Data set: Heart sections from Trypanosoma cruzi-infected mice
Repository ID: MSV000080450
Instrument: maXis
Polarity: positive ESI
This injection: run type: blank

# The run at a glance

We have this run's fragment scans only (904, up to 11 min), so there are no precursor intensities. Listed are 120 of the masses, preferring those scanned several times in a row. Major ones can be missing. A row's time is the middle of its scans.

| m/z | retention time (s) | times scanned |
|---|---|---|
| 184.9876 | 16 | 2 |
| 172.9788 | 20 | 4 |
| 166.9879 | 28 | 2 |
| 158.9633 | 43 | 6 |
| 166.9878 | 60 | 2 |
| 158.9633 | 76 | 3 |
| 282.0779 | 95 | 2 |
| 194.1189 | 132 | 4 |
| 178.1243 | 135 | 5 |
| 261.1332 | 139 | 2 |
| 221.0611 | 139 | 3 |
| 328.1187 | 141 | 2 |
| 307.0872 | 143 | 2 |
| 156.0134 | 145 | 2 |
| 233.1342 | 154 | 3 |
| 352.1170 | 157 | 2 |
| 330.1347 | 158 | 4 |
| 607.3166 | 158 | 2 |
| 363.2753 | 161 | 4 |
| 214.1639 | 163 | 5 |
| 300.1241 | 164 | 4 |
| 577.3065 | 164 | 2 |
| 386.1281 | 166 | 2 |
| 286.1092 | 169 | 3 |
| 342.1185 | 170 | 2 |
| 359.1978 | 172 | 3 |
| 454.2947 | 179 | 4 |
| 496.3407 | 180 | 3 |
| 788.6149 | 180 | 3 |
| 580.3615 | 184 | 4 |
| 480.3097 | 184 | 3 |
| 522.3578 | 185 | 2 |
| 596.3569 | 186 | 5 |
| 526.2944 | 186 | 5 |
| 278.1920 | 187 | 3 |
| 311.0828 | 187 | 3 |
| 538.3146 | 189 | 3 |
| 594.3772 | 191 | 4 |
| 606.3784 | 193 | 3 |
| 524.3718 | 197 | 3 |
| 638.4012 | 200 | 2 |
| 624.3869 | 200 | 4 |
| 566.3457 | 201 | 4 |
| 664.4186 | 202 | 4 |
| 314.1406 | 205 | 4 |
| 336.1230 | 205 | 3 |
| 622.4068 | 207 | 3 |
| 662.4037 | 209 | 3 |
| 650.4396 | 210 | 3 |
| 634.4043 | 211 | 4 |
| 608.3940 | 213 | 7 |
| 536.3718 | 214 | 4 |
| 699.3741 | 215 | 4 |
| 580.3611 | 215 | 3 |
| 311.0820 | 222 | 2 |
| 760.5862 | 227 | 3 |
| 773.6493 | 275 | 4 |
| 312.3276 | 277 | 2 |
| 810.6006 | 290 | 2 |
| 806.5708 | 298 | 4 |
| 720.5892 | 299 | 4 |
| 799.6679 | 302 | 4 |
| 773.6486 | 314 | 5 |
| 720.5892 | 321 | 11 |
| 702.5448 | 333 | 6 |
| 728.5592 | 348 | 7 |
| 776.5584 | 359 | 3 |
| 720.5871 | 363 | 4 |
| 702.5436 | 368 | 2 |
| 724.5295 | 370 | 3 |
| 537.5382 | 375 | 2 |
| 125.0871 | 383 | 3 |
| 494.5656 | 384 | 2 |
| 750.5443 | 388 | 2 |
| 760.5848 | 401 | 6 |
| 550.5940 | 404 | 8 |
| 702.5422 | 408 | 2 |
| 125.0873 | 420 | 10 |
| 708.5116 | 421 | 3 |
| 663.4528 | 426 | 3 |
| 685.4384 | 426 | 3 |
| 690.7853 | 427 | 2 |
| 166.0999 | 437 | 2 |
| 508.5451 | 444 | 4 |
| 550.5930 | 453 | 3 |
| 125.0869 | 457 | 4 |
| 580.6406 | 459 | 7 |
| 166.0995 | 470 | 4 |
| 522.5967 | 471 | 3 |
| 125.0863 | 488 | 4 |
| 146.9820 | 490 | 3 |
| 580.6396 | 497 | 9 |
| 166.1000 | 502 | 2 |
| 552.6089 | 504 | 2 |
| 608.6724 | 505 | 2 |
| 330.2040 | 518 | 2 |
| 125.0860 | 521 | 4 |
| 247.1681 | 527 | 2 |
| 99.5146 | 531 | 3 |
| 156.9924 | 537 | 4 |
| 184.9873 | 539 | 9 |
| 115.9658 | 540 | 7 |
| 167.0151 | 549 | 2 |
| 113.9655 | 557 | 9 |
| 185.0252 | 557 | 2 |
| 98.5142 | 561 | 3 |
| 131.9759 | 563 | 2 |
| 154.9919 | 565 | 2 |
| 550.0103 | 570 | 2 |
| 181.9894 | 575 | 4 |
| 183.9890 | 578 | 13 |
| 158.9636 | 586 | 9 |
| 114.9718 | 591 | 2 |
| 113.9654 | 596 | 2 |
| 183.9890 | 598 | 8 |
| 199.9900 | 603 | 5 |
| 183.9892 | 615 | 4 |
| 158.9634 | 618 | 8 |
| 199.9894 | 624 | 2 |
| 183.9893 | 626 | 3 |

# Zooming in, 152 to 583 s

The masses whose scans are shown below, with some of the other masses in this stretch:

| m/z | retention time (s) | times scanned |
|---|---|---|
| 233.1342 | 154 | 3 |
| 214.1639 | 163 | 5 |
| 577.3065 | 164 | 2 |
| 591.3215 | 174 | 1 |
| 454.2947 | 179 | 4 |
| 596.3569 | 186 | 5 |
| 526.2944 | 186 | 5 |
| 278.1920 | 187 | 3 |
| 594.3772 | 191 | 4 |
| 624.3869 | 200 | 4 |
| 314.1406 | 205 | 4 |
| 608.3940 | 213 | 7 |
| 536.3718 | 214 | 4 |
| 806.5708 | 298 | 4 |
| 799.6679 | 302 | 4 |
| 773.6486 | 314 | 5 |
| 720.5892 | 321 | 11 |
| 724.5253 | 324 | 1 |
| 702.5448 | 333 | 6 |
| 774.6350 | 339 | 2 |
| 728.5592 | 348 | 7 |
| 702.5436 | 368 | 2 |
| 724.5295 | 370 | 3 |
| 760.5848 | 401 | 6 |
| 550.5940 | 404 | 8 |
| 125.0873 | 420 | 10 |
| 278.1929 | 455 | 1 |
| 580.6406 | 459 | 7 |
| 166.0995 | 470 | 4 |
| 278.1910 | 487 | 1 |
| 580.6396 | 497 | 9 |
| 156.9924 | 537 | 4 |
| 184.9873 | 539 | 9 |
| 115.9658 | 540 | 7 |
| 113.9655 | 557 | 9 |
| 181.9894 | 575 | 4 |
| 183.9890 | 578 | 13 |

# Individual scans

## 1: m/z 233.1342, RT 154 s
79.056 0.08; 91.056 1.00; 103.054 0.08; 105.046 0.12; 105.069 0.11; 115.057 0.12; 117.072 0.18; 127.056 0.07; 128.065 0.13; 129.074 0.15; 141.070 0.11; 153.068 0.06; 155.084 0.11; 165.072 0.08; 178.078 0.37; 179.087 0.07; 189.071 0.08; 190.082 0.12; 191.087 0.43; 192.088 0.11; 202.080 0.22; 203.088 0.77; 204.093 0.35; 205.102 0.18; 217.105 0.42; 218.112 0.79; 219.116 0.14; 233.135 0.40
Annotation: Peaks explained: 205.102 C16H13+, 203.088 C16H11+, 191.087 C15H11+, 141.070 C11H9+, 117.072 C9H9+, 91.056 C7H7+. Composition C18H17+; not identified further.

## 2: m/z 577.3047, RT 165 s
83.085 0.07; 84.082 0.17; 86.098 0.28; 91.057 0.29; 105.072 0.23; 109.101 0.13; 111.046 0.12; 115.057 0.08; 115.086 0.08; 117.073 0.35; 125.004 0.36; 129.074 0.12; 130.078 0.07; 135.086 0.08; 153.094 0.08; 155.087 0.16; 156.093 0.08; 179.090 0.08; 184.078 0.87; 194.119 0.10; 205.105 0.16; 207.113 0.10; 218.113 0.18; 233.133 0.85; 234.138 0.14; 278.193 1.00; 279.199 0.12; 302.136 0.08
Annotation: Fragments with one fitting formula: 115.086 C5H11N2O+, 86.098 C5H12N+, 84.082 C5H10N+, 83.085 C6H11+. Possible markers: 86.098 (leucine or isoleucine immonium), 84.082 (lysine or pipecolate immonium). No confident formula. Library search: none.

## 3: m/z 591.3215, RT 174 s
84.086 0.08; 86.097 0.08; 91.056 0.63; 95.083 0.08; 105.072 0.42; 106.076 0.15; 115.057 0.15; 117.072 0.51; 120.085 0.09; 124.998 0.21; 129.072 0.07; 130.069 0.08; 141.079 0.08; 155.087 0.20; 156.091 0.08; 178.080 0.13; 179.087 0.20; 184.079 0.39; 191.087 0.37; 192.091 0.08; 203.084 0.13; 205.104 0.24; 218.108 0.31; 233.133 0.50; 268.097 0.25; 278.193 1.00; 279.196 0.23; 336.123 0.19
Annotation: Assigned product ions: 278.193 C20H24N+, 268.097 C16H14NO3+, 233.133 C18H17+, 191.087 C15H11+, 155.087 C12H11+, 117.072 C9H9+. Tentative composition C38H43N2O4+.

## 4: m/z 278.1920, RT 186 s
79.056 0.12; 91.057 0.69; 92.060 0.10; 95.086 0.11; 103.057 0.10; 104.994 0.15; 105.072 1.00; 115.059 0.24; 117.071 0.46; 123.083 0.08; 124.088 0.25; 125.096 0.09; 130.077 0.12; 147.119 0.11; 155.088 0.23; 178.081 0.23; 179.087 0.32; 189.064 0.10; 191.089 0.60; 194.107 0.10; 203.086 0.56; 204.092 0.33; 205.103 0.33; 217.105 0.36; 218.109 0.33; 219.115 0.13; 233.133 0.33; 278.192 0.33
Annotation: Peaks explained: 233.133 C18H17+, 205.103 C16H13+, 179.087 C14H11+, 117.071 C9H9+, 105.072 C8H9+, 79.056 C6H7+. Composition C20H24N+; not identified further.

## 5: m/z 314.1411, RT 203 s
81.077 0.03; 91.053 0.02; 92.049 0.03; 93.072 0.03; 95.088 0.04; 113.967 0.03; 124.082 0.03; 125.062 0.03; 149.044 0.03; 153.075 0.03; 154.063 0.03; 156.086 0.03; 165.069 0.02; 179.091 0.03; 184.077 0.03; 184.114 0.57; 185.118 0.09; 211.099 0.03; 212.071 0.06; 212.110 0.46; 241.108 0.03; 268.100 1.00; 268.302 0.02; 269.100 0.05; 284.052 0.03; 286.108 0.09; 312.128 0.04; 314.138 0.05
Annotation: Best structure, with high confidence: Coumarin 314, CCOC(=O)c1cc2cc3c4c(c2oc1=O)CCCN4CCC3 (C18H19NO4, [M+H]+).
Possible structures for C18H19NO4 [M+H]+ (probability):
- Coumarin 314, CCOC(=O)c1cc2cc3c4c(c2oc1=O)CCCN4CCC3 (91%)
- other (9%)

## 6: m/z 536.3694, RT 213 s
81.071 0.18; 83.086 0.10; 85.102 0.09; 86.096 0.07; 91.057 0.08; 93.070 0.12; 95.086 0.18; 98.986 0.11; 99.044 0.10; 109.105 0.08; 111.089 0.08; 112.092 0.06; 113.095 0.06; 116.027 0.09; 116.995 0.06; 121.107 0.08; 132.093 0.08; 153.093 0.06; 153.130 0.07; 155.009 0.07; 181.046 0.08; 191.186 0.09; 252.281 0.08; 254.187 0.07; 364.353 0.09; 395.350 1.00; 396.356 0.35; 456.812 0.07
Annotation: Assigned product ions: 395.350 C25H47O3+, 99.044 C5H7O2+, 95.086 C7H11+, 93.070 C7H9+, 83.086 C6H11+, 81.071 C6H9+. lysophosphatidylethanolamine; LPE 22:1; C27H54NO7P; [M+H]+.

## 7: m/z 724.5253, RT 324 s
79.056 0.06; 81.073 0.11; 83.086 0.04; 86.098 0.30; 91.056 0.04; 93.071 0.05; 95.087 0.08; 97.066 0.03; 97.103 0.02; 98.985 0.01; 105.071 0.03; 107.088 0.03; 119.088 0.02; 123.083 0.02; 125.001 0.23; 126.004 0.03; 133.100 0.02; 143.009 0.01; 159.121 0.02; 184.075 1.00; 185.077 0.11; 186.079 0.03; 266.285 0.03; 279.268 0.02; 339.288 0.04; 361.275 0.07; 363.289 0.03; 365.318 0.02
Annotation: Composition C39H76NNaO7P+; not identified further. Another ion of the same compound would help confirm this.

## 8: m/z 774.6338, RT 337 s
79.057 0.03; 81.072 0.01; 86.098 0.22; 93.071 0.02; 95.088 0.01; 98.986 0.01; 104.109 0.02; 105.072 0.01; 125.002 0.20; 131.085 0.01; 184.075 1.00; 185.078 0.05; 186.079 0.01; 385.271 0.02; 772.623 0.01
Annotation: [M+H]+ of PC O-36:1, C44H88NO7P (rule-based lipid annotation).

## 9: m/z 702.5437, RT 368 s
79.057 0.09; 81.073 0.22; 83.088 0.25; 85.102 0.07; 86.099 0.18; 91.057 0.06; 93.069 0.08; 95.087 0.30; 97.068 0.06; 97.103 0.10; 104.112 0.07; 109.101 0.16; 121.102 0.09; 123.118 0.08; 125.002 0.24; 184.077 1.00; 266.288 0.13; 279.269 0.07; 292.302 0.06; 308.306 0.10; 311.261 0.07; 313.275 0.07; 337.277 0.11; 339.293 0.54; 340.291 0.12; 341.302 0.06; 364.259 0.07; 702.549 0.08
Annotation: Assigned ions: 184.077 C12H10NO+, 123.118 C9H15+, 121.102 C9H13+, 109.101 C8H13+, 97.103 C7H13+, 95.087 C7H11+. Likely the lipid PE O-34:2 (C39H76NO7P, [M+H]+).

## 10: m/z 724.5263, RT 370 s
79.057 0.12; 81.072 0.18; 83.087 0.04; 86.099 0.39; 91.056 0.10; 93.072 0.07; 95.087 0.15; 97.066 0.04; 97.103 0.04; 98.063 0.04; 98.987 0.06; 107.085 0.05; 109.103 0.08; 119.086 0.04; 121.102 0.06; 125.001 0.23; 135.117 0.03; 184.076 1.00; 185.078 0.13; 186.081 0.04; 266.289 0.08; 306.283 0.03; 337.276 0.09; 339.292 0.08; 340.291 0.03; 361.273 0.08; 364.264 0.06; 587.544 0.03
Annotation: Elutes with scan 9, and the two masses fit one molecule, C39H76NO7P, as [M+H]+ there and [M+Na]+ here. That would make the ion C39H76NNaO7P+.

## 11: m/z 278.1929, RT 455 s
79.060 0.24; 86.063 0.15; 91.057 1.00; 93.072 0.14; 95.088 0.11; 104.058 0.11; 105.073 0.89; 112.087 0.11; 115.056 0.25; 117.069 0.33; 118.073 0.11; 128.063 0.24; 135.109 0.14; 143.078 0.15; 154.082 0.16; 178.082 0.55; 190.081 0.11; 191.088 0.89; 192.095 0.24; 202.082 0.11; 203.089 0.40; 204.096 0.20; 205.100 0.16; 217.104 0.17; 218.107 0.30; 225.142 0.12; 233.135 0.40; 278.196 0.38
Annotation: Mass differences fit C2H7N to 233.135. Tentative formulas, best first: C17H28NS+ 0.30. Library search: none.

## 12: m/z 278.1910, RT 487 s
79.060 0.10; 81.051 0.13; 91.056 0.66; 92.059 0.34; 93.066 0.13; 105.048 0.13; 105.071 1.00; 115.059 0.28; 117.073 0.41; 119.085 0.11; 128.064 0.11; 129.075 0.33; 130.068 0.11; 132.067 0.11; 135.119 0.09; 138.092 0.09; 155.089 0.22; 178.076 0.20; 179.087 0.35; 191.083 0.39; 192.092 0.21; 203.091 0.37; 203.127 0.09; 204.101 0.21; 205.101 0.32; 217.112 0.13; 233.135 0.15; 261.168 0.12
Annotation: Mass differences fit C2H7N to 233.135. Composition C20H24N+; not identified further. Some main peaks are unassigned, so the spectrum may be mixed.

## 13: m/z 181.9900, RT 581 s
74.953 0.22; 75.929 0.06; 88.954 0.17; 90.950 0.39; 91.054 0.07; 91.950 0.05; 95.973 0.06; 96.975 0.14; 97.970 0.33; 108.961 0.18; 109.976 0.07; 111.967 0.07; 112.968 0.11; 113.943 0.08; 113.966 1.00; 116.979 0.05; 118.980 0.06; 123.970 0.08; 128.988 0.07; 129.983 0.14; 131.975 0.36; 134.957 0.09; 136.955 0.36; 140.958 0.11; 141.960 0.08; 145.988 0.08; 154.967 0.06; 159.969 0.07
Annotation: Reads as inorganic or metal-containing ion.

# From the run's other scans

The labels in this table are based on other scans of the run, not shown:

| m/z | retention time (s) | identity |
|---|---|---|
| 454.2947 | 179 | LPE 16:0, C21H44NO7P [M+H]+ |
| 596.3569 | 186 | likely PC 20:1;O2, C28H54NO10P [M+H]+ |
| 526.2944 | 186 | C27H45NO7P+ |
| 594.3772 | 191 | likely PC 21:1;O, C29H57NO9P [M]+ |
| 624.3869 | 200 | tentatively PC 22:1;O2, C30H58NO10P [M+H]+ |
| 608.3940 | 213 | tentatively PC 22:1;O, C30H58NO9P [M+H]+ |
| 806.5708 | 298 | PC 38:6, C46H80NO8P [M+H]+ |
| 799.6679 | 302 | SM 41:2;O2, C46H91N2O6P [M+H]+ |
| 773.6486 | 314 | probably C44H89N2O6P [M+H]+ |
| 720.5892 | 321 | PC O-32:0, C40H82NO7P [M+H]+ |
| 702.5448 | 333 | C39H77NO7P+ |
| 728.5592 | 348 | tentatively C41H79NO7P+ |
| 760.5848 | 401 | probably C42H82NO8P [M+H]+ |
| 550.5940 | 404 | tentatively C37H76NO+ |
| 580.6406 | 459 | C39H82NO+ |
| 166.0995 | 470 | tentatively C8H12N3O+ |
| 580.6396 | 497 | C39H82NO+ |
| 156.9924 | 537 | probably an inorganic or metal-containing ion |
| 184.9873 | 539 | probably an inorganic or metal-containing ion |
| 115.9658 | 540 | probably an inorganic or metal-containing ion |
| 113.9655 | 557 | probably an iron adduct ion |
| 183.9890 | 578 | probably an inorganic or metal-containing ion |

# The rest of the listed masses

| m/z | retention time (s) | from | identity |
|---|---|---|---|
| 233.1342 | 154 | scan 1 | C18H17+ |
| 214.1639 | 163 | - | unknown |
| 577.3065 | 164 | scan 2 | unknown |
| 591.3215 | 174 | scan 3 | tentatively C38H43N2O4+ |
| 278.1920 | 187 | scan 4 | C20H24N+ |
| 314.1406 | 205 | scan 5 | Coumarin 314, C18H19NO4 [M+H]+, usually a lab contaminant |
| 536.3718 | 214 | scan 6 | LPE 22:1, C27H54NO7P [M+H]+ |
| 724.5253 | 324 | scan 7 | probably C39H76NNaO7P+ |
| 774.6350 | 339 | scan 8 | PC O-36:1, C44H88NO7P [M+H]+ |
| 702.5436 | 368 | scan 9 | likely PE O-34:2, C39H76NO7P [M+H]+ |
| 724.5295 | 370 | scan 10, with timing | probably [M+Na]+ of the molecule that gives 702.5436 (likely PE O-34:2) |
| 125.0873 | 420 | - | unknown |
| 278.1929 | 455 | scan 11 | unknown |
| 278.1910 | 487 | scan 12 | probably C20H24N+ (the spectrum may be mixed) |
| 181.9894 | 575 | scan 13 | probably an inorganic or metal-containing ion |

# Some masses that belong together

- At 368 s, 2 masses probably come from one molecule, likely PE O-34:2 (C39H76NO7P): 702.5436 [M+H]+ and 724.5295 [M+Na]+.